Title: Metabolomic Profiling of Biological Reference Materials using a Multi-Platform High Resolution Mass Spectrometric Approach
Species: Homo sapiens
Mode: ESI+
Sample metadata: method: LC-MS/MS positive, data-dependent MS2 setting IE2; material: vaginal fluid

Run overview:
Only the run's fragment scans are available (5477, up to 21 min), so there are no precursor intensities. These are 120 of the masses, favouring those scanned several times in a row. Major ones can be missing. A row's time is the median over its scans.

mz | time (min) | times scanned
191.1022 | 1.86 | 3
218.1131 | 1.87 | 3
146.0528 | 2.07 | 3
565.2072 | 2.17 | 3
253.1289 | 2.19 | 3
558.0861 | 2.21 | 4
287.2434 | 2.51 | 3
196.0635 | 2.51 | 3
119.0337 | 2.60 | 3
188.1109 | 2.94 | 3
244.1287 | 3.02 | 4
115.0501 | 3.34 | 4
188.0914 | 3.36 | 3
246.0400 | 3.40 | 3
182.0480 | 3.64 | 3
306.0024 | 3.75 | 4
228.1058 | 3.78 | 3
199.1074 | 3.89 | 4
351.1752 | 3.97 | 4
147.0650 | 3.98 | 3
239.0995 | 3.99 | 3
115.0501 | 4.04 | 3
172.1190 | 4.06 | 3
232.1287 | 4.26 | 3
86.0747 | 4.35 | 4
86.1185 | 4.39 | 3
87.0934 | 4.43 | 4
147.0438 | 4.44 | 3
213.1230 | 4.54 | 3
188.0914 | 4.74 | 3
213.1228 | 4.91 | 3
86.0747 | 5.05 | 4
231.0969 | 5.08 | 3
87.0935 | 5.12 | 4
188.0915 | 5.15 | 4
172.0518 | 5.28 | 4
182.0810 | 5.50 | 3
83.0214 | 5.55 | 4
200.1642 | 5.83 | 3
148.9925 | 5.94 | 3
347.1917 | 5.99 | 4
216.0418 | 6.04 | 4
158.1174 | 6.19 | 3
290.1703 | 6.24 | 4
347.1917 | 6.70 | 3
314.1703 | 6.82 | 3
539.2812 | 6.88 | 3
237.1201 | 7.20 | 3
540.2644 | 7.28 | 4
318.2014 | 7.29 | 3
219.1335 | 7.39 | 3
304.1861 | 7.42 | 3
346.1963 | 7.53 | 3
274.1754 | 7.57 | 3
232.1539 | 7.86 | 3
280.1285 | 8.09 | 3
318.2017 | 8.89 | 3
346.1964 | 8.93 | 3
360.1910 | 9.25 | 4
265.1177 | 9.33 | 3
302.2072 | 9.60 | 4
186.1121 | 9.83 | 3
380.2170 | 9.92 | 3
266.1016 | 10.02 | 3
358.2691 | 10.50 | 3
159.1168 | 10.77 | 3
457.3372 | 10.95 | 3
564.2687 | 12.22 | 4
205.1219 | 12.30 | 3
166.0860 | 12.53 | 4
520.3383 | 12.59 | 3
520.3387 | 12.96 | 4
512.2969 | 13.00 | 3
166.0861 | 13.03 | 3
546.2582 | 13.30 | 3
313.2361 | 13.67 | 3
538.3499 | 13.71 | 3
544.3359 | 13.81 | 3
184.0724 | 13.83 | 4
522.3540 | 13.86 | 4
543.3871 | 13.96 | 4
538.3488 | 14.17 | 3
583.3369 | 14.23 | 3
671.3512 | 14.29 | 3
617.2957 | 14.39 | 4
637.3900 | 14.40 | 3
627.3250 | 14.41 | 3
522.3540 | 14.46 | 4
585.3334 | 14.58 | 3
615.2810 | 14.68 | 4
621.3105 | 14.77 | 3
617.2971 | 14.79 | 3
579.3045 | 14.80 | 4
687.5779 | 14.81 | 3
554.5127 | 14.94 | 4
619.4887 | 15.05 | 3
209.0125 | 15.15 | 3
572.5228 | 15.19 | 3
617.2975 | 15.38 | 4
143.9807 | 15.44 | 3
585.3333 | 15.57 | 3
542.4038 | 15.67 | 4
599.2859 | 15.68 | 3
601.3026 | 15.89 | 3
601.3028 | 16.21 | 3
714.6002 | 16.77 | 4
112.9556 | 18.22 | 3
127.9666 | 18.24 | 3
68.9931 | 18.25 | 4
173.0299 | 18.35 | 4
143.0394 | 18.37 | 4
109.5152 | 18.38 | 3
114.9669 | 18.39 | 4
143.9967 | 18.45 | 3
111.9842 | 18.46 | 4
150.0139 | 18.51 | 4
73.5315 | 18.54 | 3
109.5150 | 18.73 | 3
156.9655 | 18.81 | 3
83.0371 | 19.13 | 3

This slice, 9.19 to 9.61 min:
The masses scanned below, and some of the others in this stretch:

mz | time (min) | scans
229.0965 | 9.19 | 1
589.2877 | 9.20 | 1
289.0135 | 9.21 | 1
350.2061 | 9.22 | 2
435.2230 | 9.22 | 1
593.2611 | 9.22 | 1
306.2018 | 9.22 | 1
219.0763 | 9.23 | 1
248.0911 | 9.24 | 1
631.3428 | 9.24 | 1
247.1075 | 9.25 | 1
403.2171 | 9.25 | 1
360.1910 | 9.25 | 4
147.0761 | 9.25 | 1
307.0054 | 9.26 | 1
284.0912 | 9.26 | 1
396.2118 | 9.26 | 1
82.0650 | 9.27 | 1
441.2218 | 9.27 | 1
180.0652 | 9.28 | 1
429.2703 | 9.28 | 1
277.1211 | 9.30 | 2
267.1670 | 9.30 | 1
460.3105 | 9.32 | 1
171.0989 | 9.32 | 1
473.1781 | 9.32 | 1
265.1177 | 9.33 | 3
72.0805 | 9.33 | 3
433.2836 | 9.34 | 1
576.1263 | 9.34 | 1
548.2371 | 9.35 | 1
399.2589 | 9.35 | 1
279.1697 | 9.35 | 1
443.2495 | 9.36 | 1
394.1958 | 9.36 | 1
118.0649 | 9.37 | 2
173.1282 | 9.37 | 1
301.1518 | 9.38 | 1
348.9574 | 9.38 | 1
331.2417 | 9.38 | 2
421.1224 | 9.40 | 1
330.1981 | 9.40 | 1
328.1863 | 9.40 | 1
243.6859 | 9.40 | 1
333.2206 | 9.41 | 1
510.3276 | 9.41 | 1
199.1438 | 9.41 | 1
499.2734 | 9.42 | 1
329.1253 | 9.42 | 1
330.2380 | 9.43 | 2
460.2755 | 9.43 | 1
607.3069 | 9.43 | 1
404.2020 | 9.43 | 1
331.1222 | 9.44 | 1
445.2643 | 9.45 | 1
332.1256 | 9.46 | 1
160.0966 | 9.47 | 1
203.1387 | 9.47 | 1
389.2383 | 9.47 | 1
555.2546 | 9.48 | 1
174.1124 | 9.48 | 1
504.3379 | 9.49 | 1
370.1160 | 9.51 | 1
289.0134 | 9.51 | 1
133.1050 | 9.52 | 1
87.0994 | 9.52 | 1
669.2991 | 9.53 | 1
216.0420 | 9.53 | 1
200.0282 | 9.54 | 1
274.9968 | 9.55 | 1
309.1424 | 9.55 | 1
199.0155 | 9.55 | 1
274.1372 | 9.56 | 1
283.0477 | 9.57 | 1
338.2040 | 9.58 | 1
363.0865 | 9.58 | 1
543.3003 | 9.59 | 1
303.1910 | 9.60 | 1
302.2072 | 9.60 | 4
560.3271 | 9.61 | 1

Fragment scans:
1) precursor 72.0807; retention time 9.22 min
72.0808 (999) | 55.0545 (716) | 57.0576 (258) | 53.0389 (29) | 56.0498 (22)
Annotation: The ion is C4H10N+. Possibly formed in the source.
Annotated peaks:
- 55.0545 = C4H7+ (loss of NH3)
- 72.0808 = precursor

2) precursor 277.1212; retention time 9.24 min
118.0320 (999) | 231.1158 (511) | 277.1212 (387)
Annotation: Ion C11H21N2O4S+, likely [M+H]+ of C11H20N2O4S; structure open. Likely class: Carboxylic acids and derivatives.
Annotated peaks:
- 118.0320 = C4H8NOS+
- 231.1158 = C10H19N2O2S+ (loss of CH2O2)
- 277.1212 = precursor

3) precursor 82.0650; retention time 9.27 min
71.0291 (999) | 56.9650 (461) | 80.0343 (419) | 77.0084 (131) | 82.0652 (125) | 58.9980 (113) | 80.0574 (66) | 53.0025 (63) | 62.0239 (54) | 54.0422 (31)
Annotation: The ion is C5H8N+. Another ion of the same compound would help confirm this. Much of the strong signal is not assigned to this ion.

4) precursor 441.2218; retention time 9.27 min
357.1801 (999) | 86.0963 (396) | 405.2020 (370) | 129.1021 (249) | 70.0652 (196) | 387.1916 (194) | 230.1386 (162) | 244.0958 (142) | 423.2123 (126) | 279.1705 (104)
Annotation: Ion C21H33N2O8+, likely [M+H]+ of C21H32N2O8; structure open. Likely class: Carboxylic acids and derivatives.
Annotated peaks:
- 70.0652 = C4H8N+
- 86.0963 = C5H12N+
- 129.1021 = C6H13N2O+
- 230.1386 = C11H20NO4+
- 279.1705 = C15H23N2O3+
- 357.1801 = C20H25N2O4+
- 387.1916 = C21H27N2O5+ (loss of 3 H2O)
- 405.2020 = C21H29N2O6+ (loss of 2 H2O)
- 423.2123 = C21H31N2O7+ (loss of H2O)

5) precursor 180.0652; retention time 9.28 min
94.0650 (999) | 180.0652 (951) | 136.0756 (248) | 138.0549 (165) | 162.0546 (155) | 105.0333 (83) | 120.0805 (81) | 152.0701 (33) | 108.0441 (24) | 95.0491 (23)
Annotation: Neutral formula C9H9NO3 ([M+H]+); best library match 4-Acetamidobenzoic acid, SMILES CC(=O)Nc1ccc(C(=O)O)cc1. Compound class: Benzene and substituted derivatives.
Annotated peaks:
- 94.0650 = C6H8N+ (loss of C3H2O3)
- 136.0756 = C8H10NO+ (loss of CO2)
- 138.0549 = C7H8NO2+ (loss of C2H2O)
- 162.0546 = C9H8NO2+ (loss of H2O)
- 180.0652 = precursor

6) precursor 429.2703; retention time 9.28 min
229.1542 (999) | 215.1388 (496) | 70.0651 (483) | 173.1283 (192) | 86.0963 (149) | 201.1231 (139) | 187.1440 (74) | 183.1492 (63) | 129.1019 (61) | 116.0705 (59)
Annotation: Ion C20H37N4O6+, likely [M+H]+ of C20H36N4O6; structure open.
Annotated peaks:
- 70.0651 = C4H8N+
- 86.0963 = C5H12N+
- 116.0705 = C5H10NO2+
- 129.1019 = C6H13N2O+
- 173.1283 = C8H17N2O2+
- 183.1492 = C10H19N2O+
- 187.1440 = C9H19N2O2+
- 201.1231 = C9H17N2O3+
- 215.1388 = C10H19N2O3+
- 229.1542 = C11H21N2O3+
Ranked candidates for C20H36N4O6 [M+H]+:
- CCC(C)C(NC(=O)C1CCCN1C(=O)C(NC(=O)C(N)C(C)O)C(C)C)C(=O)O (in silico) 9%
- CC(C)CC(NC(=O)C1CCCN1C(=O)C(NC(=O)C(N)C(C)O)C(C)C)C(=O)O (in silico) 3%
- none of these 88%

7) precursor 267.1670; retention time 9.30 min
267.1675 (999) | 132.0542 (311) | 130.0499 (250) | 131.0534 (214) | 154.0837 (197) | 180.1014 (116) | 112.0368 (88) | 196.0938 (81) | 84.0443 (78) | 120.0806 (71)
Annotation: Small ions: 130.0499 C5H8NO3+, 84.0443 C4H6NO+. Often a marker: 84.0443 (glutamate or glutamine fragment); isomers are possible. Formula: undetermined. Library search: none.

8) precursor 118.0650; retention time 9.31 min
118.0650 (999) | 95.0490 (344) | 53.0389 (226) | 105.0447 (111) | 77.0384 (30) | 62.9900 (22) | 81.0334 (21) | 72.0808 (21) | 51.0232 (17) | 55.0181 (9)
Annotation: The ion is C8H8N+.

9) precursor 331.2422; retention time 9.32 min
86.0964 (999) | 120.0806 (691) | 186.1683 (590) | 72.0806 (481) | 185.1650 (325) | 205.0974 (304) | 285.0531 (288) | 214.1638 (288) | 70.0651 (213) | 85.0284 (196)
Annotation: Small ions: 120.0806 C8H10N+, 86.0964 C5H12N+, 85.0284 C4H5O2+, 72.0806 C4H10N+, 70.0651 C4H8N+. Often a marker: 120.0806 (phenylalanine immonium), 86.0964 (leucine or isoleucine immonium), 70.0651 (proline immonium); isomers are possible. Formula: undetermined. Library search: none.

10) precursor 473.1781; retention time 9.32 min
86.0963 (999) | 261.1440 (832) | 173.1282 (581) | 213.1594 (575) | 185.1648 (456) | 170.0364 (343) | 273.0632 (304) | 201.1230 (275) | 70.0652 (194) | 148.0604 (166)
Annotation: Small ions: 173.1282 C8H17N2O2+, 148.0604 C5H10NO4+, 86.0963 C5H12N+, 70.0652 C4H8N+. Often a marker: 86.0963 (leucine or isoleucine immonium), 70.0652 (proline immonium); isomers are possible. Formula: undetermined. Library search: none.

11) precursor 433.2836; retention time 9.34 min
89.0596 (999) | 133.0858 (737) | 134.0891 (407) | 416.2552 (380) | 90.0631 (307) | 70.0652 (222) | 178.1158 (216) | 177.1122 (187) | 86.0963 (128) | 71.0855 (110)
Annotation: Small ions: 133.0858 C6H13O3+, 89.0596 C4H9O2+, 86.0963 C5H12N+, 71.0855 C5H11+, 70.0652 C4H8N+. Often a marker: 133.0858 (polyethylene glycol unit), 89.0596 (polyethylene glycol unit), 70.0652 (proline immonium); isomers are possible. Formula: undetermined. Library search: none.

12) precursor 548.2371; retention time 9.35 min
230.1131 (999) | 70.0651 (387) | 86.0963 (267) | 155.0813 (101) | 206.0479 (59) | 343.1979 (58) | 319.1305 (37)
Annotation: Small ions: 155.0813 C7H11N2O2+, 86.0963 C5H12N+, 70.0651 C4H8N+. Often a marker: 86.0963 (leucine or isoleucine immonium), 70.0651 (proline immonium); isomers are possible. Formula: undetermined. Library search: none.

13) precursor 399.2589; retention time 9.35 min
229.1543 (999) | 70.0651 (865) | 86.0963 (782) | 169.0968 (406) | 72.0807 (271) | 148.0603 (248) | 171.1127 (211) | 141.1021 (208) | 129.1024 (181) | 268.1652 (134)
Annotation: [M+H]+ of C19H34N4O5; a weak lead is CCC(C)C(NC(=O)C1CCCN1C(=O)C(NC(=O)C(C)N)C(C)C)C(=O)O or something close to it. Likely class: Polypeptides.
Annotated peaks:
- 70.0651 = C4H8N+
- 72.0807 = C4H10N+
- 86.0963 = C5H12N+
- 129.1024 = C6H13N2O+
- 141.1021 = C7H13N2O+
- 148.0603 = C5H10NO4+
- 169.0968 = C8H13N2O2+
- 171.1127 = C8H15N2O2+
- 229.1543 = C11H21N2O3+
- 268.1652 = C13H22N3O3+
Ranked candidates for C19H34N4O5 [M+H]+:
- CCC(C)C(NC(=O)C1CCCN1C(=O)C(NC(=O)C(C)N)C(C)C)C(=O)O 13%
- CC(C)CC(NC(=O)C(C)NC(=O)C(N)C(C)C)C(=O)N1CCCC1C(=O)O (in silico) 3%
- none of these 84%

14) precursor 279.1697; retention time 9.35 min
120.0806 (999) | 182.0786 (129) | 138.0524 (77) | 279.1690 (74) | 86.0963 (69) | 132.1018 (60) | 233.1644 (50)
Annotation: [M+H]+ of C15H22N2O3; a weak lead is H-Phe-Leu-OH, CC(C)CC(NC(=O)C(N)Cc1ccccc1)C(=O)O or something close to it. Likely class: Carboxylic acids and derivatives.
Annotated peaks:
- 86.0963 = C5H12N+
- 120.0806 = C8H10N+
- 132.1018 = C6H14NO2+
- 233.1644 = C14H21N2O+ (loss of CH2O2)
- 279.1690 = precursor

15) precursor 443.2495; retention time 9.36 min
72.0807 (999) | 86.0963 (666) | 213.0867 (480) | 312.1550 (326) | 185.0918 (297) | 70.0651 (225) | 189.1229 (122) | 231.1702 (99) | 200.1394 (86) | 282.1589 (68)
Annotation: Ion C20H35N4O7+, likely [M+H]+ of C20H34N4O7; structure open.
Annotated peaks:
- 70.0651 = C4H8N+
- 72.0807 = C4H10N+
- 86.0963 = C5H12N+
- 185.0918 = C8H13N2O3+
- 189.1229 = C8H17N2O3+
- 200.1394 = C9H18N3O2+
- 213.0867 = C9H13N2O4+
- 231.1702 = C11H23N2O3+
- 282.1589 = C17H20N3O+
- 312.1550 = C14H22N3O5+

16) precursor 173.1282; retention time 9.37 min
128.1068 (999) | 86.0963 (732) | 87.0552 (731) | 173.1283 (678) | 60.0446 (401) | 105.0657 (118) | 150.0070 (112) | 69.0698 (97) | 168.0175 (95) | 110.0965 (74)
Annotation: The ion is C8H17N2O2+. Possibly formed in the source.
Annotated peaks:
- 60.0446 = C2H6NO+
- 69.0698 = C5H9+
- 86.0963 = C5H12N+ (loss of C3H5NO2)
- 87.0552 = C3H7N2O+ (loss of C5H10O)
- 105.0657 = C3H9N2O2+ (loss of C5H8)
- 110.0965 = C7H12N+ (loss of CH5NO2)
- 128.1068 = C7H14NO+ (loss of CH3NO)
- 173.1283 = precursor

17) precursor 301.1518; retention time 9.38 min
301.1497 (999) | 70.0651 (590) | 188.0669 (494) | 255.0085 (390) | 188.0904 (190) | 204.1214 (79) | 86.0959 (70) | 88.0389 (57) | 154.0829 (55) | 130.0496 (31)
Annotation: Comes out with scan 14, and together they fit one molecule, C15H22N2O3, as [M+H]+ there and [M+Na]+ here. From this scan alone: Small ions: 130.0496 C5H8NO3+, 88.0389 C3H6NO2+, 86.0959 C5H12N+, 70.0651 C4H8N+. Often a marker: 70.0651 (proline immonium); isomers are possible. Formula: undetermined. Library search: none.

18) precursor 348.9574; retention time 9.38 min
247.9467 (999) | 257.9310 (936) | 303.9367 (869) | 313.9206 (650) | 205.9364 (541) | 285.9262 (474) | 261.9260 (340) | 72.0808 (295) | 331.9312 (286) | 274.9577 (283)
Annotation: Ion C11H11BrClN2O4+, likely [M+H]+ of C11H10BrClN2O4; structure open.
Annotated peaks:
- 205.9364 = C6H6BrClN+
- 247.9467 = C8H8BrClNO+
- 257.9310 = C9H6BrClNO+ (loss of C2H5NO3)
- 261.9260 = C8H6BrClNO2+ (loss of C3H5NO2)
- 274.9577 = C9H9BrClN2O+ (loss of C2H2O3)
- 285.9262 = C10H6BrClNO2+ (loss of CH5NO2)
- 303.9367 = C10H8BrClNO3+ (loss of CH3NO)
- 313.9206 = C11H6BrClNO3+ (loss of H2O + NH3)
- 331.9312 = C11H8BrClNO4+ (loss of NH3)

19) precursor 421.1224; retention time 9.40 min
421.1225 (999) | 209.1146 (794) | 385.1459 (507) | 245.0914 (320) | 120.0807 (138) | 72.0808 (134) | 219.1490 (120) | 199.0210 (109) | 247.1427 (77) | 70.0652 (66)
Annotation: Mass differences fit HCl to 385.1459, C6H8O6 to 245.0914. Small ions: 120.0807 C8H10N+, 72.0808 C4H10N+, 70.0652 C4H8N+. Often a marker: 120.0807 (phenylalanine immonium); isomers are possible. Formula: undetermined. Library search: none.

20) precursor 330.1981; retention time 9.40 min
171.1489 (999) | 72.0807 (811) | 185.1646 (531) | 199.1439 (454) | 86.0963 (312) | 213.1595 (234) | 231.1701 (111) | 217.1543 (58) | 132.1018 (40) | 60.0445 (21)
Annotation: Small ions: 171.1489 C9H19N2O+, 86.0963 C5H12N+, 72.0807 C4H10N+. Often a marker: 86.0963 (leucine or isoleucine immonium); isomers are possible. Formula: undetermined. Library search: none.

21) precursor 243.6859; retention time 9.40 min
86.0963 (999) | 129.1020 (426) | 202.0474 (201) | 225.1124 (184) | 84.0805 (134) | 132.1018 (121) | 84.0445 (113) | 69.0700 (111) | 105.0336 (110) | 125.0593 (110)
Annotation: Formula: undetermined. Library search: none.

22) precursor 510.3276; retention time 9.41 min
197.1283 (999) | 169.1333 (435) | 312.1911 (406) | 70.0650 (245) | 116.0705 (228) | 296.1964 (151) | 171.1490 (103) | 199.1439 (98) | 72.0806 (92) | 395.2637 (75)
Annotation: [M+H]+ of C25H43N5O6; probably CC(C)C(N)C(=O)NC(C(=O)N1CCCC1C(=O)NC(C(=O)N1CCCC1C(=O)O)C(C)C)C(C)C or a near isomer.
Annotated peaks:
- 70.0650 = C4H8N+
- 72.0806 = C4H10N+
- 116.0705 = C5H10NO2+
- 169.1333 = C9H17N2O+
- 171.1490 = C9H19N2O+
- 197.1283 = C10H17N2O2+
- 199.1439 = C10H19N2O2+
- 296.1964 = C15H26N3O3+
- 312.1911 = C15H26N3O4+
- 395.2637 = C20H35N4O4+

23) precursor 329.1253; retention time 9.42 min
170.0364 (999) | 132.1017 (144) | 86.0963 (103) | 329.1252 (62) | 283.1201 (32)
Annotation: Ion C15H22ClN2O4+, likely [M+H]+ of C15H21ClN2O4; structure open. Likely class: Carboxylic acids and derivatives.
Annotated peaks:
- 86.0963 = C5H12N+
- 132.1017 = C6H14NO2+
- 170.0364 = C8H9ClNO+
- 329.1252 = precursor
Ranked candidates for C15H21ClN2O4 [M+H]+:
- CC(C)CC(NC(=O)C(N)Cc1ccc(O)c(Cl)c1)C(=O)O (in silico) 6%
- CCC(C)C(NC(=O)C(N)Cc1ccc(O)c(Cl)c1)C(=O)O (in silico) 5%
- none of these 89%

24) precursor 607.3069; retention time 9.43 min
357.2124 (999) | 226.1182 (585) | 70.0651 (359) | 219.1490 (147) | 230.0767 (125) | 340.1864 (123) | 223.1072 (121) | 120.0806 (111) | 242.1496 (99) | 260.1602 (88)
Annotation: Ion C28H43N6O9+, likely [M+H]+ of C28H42N6O9; structure open. Likely class: Polypeptides.
Annotated peaks:
- 70.0651 = C4H8N+
- 120.0806 = C8H10N+
- 219.1490 = C13H19N2O+
- 223.1072 = C11H15N2O3+
- 226.1182 = C10H16N3O3+
- 230.0767 = C8H12N3O5+
- 242.1496 = C11H20N3O3+
- 260.1602 = C11H22N3O4+
- 340.1864 = C16H26N3O5+

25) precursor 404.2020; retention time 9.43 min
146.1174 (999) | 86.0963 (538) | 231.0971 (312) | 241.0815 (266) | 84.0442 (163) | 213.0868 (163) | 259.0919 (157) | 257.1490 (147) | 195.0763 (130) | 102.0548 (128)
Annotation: Ion C17H30N3O8+, likely [M+H]+ of C17H29N3O8; structure open.
Annotated peaks:
- 84.0442 = C4H6NO+
- 86.0963 = C5H12N+
- 102.0548 = C4H8NO2+
- 146.1174 = C7H16NO2+
- 195.0763 = C9H11N2O3+
- 213.0868 = C9H13N2O4+
- 231.0971 = C9H15N2O5+
- 241.0815 = C10H13N2O5+
- 257.1490 = C12H21N2O4+
- 259.0919 = C10H15N2O6+
Ranked candidates for C17H29N3O8 [M+H]+:
- COC(=O)C(CC(C)C)NC(=O)C(CCC(=O)O)NC(=O)C(N)CCC(=O)O (in silico) 16%
- CCC(C)C(NC(=O)C(CCC(=O)O)NC(=O)C(N)CCC(=O)O)C(=O)OC (in silico) 4%
- none of these 80%

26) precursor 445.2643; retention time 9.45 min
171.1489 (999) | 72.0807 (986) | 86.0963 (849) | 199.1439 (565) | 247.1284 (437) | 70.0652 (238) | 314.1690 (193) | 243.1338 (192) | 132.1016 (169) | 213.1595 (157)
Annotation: Ion C20H37N4O7+, likely [M+H]+ of C20H36N4O7; structure open.
Annotated peaks:
- 70.0652 = C4H8N+
- 72.0807 = C4H10N+
- 86.0963 = C5H12N+
- 132.1016 = C6H14NO2+
- 171.1489 = C9H19N2O+
- 199.1439 = C10H19N2O2+
- 213.1595 = C11H21N2O2+
- 243.1338 = C11H19N2O4+
- 247.1284 = C10H19N2O5+
Ranked candidates for C20H36N4O7 [M+H]+:
- CCC(C)C(NC(=O)C(CC(=O)O)NC(=O)C(NC(=O)C(N)C(C)C)C(C)C)C(=O)O (in silico) 9%
- CCC(C)C(NC(=O)C(NC(=O)C(N)C(C)C)C(C)C)C(=O)NC(CC(=O)O)C(=O)O 6%
- CC(C)CC(NC(=O)C(CC(=O)O)NC(=O)C(NC(=O)C(N)C(C)C)C(C)C)C(=O)O (in silico) 5%
- none of these 80%

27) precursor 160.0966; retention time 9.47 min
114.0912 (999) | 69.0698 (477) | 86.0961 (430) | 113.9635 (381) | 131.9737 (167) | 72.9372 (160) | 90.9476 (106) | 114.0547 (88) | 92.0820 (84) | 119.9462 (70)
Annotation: Ion C7H14NO3+, likely [M+H]+ of C7H13NO3; structure open. Likely class: Carboxylic acids and derivatives.
Annotated peaks:
- 69.0698 = C5H9+ (loss of C2H5NO3)
- 86.0961 = C5H12N+ (loss of C2H2O3)
- 114.0547 = C5H8NO2+ (loss of C2H6O)
- 114.0912 = C6H12NO+ (loss of CH2O2)
Ranked candidates for C7H13NO3 [M+H]+:
- 2-formamido-3-methylpentanoic acid, CCC(C)C(NC=O)C(=O)O 32%
- 2-formamido-4-methylpentanoic acid, CC(C)CC(NC=O)C(=O)O 12%
- none of these 56%

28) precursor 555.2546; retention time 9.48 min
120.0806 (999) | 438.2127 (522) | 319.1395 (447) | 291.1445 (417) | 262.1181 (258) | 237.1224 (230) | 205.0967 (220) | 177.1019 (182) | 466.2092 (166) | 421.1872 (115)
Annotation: Ion C27H35N6O7+, likely [M+H]+ of C27H34N6O7; structure open. Likely class: Polypeptides.
Annotated peaks:
- 120.0806 = C8H10N+
- 177.1019 = C10H13N2O+
- 205.0967 = C11H13N2O2+
- 237.1224 = C12H17N2O3+
- 262.1181 = C13H16N3O3+
- 319.1395 = C15H19N4O4+
- 421.1872 = C23H25N4O4+
- 438.2127 = C23H28N5O4+

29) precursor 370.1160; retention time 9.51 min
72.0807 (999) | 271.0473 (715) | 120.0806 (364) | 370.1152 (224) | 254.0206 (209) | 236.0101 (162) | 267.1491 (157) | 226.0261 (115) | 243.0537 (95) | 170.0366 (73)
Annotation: Ion formula probably C16H21ClN3O5+.
Annotated peaks:
- 72.0807 = C4H10N+
- 120.0806 = C8H10N+
- 170.0366 = C8H9ClNO+
- 226.0261 = C10H9ClNO3+
- 236.0101 = C11H7ClNO3+
- 243.0537 = C10H12ClN2O3+
- 254.0206 = C11H9ClNO4+
- 271.0473 = C11H12ClN2O4+ (loss of C5H9NO)
- 370.1152 = precursor

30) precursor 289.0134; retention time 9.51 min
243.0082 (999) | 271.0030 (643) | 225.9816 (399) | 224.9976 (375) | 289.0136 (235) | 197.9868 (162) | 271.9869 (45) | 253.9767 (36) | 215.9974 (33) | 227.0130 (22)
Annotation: Ion C11H11Cl2N2O3+, likely [M+H]+ of C11H10Cl2N2O3; structure open. Likely class: Indoles and derivatives.
Annotated peaks:
- 197.9868 = C9H6Cl2N+ (loss of C2H5NO3)
- 224.9976 = C10H7Cl2N2+ (loss of CH2O2 + H2O)
- 225.9816 = C10H6Cl2NO+ (loss of CH5NO2)
- 243.0082 = C10H9Cl2N2O+ (loss of CH2O2)
- 271.0030 = C11H9Cl2N2O2+ (loss of H2O)
- 271.9869 = C11H8Cl2NO3+ (loss of NH3)
- 289.0136 = precursor

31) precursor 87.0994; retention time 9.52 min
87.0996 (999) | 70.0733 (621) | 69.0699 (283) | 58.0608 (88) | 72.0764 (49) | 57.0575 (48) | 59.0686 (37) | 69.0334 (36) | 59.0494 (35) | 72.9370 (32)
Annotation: Ion formula probably C5H12N+. The selected precursor is its M+1 isotope peak.

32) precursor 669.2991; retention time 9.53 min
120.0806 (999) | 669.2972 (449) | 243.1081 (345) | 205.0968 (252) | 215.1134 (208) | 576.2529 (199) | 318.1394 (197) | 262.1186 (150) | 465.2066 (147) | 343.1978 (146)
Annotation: Ion C31H41N8O9+, likely [M+H]+ of C31H40N8O9; structure open. Likely class: Polypeptides.
Annotated peaks:
- 120.0806 = C8H10N+
- 205.0968 = C11H13N2O2+
- 215.1134 = C8H15N4O3+
- 243.1081 = C9H15N4O4+
- 262.1186 = C13H16N3O3+
- 576.2529 = C26H36N6O9+•
- 669.2972 = precursor

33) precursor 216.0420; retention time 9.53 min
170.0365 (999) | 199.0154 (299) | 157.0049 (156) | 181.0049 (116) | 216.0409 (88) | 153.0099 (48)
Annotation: Level 2: 3-Chlorotyrosine | C9H10ClNO3 | [M+H]+ | NC(Cc1ccc(O)c(Cl)c1)C(=O)O. Class: Organic acids and derivatives > Carboxylic acids and derivatives.
Annotated peaks:
- 153.0099 = C8H6ClO+ (loss of CH5NO2)
- 157.0049 = C7H6ClO2+ (loss of C2H5NO)
- 170.0365 = C8H9ClNO+ (loss of CH2O2)
- 181.0049 = C9H6ClO2+ (loss of H2O + NH3)
- 199.0154 = C9H8ClO3+ (loss of NH3)
- 216.0409 = precursor

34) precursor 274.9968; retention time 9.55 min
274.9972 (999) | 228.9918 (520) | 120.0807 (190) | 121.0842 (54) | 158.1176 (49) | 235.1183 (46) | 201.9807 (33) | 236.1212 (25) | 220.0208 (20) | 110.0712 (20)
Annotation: Mass differences fit CH2O2 to 228.9918. Formula: undetermined. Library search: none.

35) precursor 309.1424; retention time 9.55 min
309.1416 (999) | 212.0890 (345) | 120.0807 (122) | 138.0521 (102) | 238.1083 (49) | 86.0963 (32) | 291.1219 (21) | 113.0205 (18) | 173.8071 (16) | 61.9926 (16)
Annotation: Ion formula probably C13H22N2NaO5+.
Annotated peaks:
- 86.0963 = C5H12N+
- 113.0205 = C3H6NaO3+
- 120.0807 = C8H10N+
- 138.0521 = C5H9NNaO2+
- 212.0890 = C8H15NNaO4+ (loss of C5H7NO)
- 309.1416 = precursor

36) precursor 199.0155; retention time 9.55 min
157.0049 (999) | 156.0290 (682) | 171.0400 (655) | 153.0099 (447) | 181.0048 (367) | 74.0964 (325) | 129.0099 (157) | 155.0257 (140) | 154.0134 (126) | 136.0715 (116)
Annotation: Appears at about the same time as scan 33, and the two masses fit one molecule, C9H10ClNO3, as [M+H]+ there and [M+H-NH3]+ here. So this ion is probably C9H8ClO3+.
Annotated peaks:
- 129.0099 = C6H6ClO+ (loss of C3H2O2)
- 153.0099 = C8H6ClO+ (loss of CH2O2)
- 155.0257 = C8H8ClO+ (loss of CO2)
- 157.0049 = C7H6ClO2+ (loss of C2H2O)
- 181.0048 = C9H6ClO2+ (loss of H2O)

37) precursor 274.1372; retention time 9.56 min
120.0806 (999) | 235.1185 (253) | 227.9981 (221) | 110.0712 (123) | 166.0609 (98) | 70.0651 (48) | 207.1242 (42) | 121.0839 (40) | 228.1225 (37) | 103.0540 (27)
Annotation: Small ions: 120.0806 C8H10N+, 110.0712 C5H8N3+. Often a marker: 120.0806 (phenylalanine immonium); isomers are possible. Formula: undetermined. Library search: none.

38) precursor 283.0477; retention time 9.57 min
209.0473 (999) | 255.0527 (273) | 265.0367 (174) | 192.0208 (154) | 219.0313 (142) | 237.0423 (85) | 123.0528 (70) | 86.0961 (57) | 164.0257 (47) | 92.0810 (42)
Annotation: Ion C12H12ClN2O4+, likely [M+H]+ of C12H11ClN2O4; structure open.
Annotated peaks:
- 164.0257 = C9H7ClN+
- 192.0208 = C10H7ClNO+ (loss of C2H5NO3)
- 209.0473 = C10H10ClN2O+ (loss of C2H2O3)
- 219.0313 = C11H8ClN2O+ (loss of CH2O2 + H2O)
- 237.0423 = C11H10ClN2O2+ (loss of CH2O2)
- 255.0527 = C11H12ClN2O3+ (loss of CO)
- 265.0367 = C12H10ClN2O3+ (loss of H2O)

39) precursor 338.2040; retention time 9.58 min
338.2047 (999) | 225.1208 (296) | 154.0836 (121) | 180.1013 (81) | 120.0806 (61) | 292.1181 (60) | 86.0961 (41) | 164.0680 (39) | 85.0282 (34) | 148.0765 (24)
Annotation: Ion formula probably C15H29N3NaO4+. Another ion of the same compound would help confirm this.
Annotated peaks:
- 85.0282 = C4H5O2+
- 86.0961 = C5H12N+
- 120.0806 = C8H10N+
- 154.0836 = C6H13NNaO2+
- 164.0680 = C7H11NNaO2+
- 180.1013 = C10H14NO2+
- 225.1208 = C9H18N2NaO3+
- 338.2047 = precursor

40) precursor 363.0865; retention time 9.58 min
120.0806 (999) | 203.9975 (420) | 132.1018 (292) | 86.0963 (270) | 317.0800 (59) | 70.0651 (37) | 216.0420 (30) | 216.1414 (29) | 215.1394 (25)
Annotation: Ion C15H21Cl2N2O4+, likely [M+H]+ of C15H20Cl2N2O4; structure open.
Annotated peaks:
- 86.0963 = C5H12N+
- 120.0806 = C8H10N+
- 132.1018 = C6H14NO2+
- 203.9975 = C8H8Cl2NO+

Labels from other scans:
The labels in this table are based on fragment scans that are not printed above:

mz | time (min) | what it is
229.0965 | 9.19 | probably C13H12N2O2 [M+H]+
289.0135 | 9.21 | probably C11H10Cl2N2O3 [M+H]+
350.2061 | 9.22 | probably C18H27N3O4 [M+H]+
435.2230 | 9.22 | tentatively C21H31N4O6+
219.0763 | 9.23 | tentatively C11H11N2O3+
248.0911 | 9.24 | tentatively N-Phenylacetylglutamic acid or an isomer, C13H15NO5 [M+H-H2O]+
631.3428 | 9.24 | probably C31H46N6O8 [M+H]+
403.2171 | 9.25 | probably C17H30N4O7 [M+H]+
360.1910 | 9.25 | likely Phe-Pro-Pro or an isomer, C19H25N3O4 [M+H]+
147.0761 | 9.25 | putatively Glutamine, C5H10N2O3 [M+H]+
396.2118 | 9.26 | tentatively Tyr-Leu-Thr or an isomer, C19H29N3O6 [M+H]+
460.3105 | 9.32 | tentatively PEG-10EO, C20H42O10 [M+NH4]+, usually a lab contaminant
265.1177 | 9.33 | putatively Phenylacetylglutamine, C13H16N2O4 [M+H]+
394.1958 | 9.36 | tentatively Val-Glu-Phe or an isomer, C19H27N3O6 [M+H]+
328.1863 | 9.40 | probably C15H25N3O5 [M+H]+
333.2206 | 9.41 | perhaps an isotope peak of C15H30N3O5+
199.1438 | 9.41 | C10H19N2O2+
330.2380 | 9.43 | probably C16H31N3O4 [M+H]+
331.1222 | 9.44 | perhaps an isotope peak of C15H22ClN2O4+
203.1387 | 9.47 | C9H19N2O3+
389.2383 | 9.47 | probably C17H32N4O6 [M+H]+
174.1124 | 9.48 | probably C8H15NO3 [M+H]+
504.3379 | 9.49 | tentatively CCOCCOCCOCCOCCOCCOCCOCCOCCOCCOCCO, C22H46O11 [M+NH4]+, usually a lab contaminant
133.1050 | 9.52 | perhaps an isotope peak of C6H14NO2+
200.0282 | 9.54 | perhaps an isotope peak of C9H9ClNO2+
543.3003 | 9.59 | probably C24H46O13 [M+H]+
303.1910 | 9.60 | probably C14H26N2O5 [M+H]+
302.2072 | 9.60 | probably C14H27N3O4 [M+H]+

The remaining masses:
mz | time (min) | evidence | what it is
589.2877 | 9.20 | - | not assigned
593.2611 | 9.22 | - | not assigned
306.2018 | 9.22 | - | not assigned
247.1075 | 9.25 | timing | probably [M+H-H2O]+ of the molecule that gives 265.1177 (putatively Phenylacetylglutamine)
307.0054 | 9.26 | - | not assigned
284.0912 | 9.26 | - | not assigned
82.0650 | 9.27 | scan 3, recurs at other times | probably C5H8N+ (the spectrum may be mixed) (perhaps background, or a peak's tail)
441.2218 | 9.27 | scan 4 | probably C21H32N2O8 [M+H]+
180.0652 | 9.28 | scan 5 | putatively 4-Acetamidobenzoic acid, C9H9NO3 [M+H]+
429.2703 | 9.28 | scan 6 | probably C20H36N4O6 [M+H]+
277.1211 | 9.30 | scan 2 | probably C11H20N2O4S [M+H]+
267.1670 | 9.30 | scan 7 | not assigned
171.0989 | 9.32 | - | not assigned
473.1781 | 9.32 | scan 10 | not assigned
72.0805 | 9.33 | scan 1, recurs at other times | C4H10N+ (perhaps background, or a peak's tail)
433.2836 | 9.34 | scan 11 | not assigned
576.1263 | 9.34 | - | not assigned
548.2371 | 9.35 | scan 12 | not assigned
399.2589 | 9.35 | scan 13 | tentatively CCC(C)C(NC(=O)C1CCCN1C(=O)C(NC(=O)C(C)N)C(C)C)C(=O)O or an isomer, C19H34N4O5 [M+H]+
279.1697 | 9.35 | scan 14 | tentatively H-Phe-Leu-OH or an isomer, C15H22N2O3 [M+H]+
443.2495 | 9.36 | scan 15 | probably C20H34N4O7 [M+H]+
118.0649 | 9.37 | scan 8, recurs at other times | probably C8H8N+ (perhaps background, or a peak's tail)
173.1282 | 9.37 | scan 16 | C8H17N2O2+
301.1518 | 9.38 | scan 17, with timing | probably [M+Na]+ of the molecule that gives 279.1697 (tentatively H-Phe-Leu-OH or an isomer)
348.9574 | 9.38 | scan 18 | probably C11H10BrClN2O4 [M+H]+
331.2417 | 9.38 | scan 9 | not assigned
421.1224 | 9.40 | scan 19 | not assigned
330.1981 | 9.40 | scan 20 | not assigned
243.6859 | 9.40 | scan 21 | not assigned
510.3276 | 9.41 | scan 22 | likely CC(C)C(N)C(=O)NC(C(=O)N1CCCC1C(=O)NC(C(=O)N1CCCC1C(=O)O)C(C)C)C(C)C or an isomer, C25H43N5O6 [M+H]+
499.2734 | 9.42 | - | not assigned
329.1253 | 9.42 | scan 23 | probably C15H21ClN2O4 [M+H]+
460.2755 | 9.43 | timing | probably [M+NH4]+ of the molecule that gives 443.2495 (C20H34N4O7)
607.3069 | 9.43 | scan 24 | probably C28H42N6O9 [M+H]+
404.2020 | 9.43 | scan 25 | probably C17H29N3O8 [M+H]+
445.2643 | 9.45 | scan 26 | probably C20H36N4O7 [M+H]+
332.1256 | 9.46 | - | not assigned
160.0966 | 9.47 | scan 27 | probably C7H13NO3 [M+H]+
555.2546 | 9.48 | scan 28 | probably C27H34N6O7 [M+H]+
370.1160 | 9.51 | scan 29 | tentatively C16H21ClN3O5+
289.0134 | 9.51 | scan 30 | probably C11H10Cl2N2O3 [M+H]+
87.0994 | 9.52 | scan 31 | perhaps an isotope peak of C5H12N+
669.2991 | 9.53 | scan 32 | probably C31H40N8O9 [M+H]+
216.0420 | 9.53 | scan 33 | putatively 3-Chlorotyrosine, C9H10ClNO3 [M+H]+
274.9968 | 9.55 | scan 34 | not assigned
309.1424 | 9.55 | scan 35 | tentatively C13H22N2NaO5+
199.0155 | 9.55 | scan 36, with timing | probably [M+H-NH3]+ of the molecule that gives 216.0420 (putatively 3-Chlorotyrosine)
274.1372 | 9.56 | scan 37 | not assigned
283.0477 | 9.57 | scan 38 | probably C12H11ClN2O4 [M+H]+
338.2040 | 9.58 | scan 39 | tentatively C15H29N3NaO4+
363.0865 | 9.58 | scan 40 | probably C15H20Cl2N2O4 [M+H]+
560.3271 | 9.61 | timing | probably [M+NH4]+ of the molecule that gives 543.3003 (C24H46O13)

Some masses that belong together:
- At 9.33 min, 2 masses probably come from one molecule, putatively Phenylacetylglutamine (C13H16N2O4): 265.1177 [M+H]+ and 247.1075 [M+H-H2O]+.
- At 9.35 min, 2 masses probably come from one molecule, tentatively H-Phe-Leu-OH or an isomer (C15H22N2O3): 279.1697 [M+H]+ and 301.1518 [M+Na]+.
- At 9.36 min, 2 masses probably come from one molecule, C20H34N4O7: 443.2495 [M+H]+ and 460.2755 [M+NH4]+.
- At 9.53 min, 2 masses probably come from one molecule, putatively 3-Chlorotyrosine (C9H10ClNO3): 216.0420 [M+H]+ and 199.0155 [M+H-NH3]+.
- At 9.59 min, 2 masses probably come from one molecule, C24H46O13: 543.3003 [M+H]+ and 560.3271 [M+NH4]+.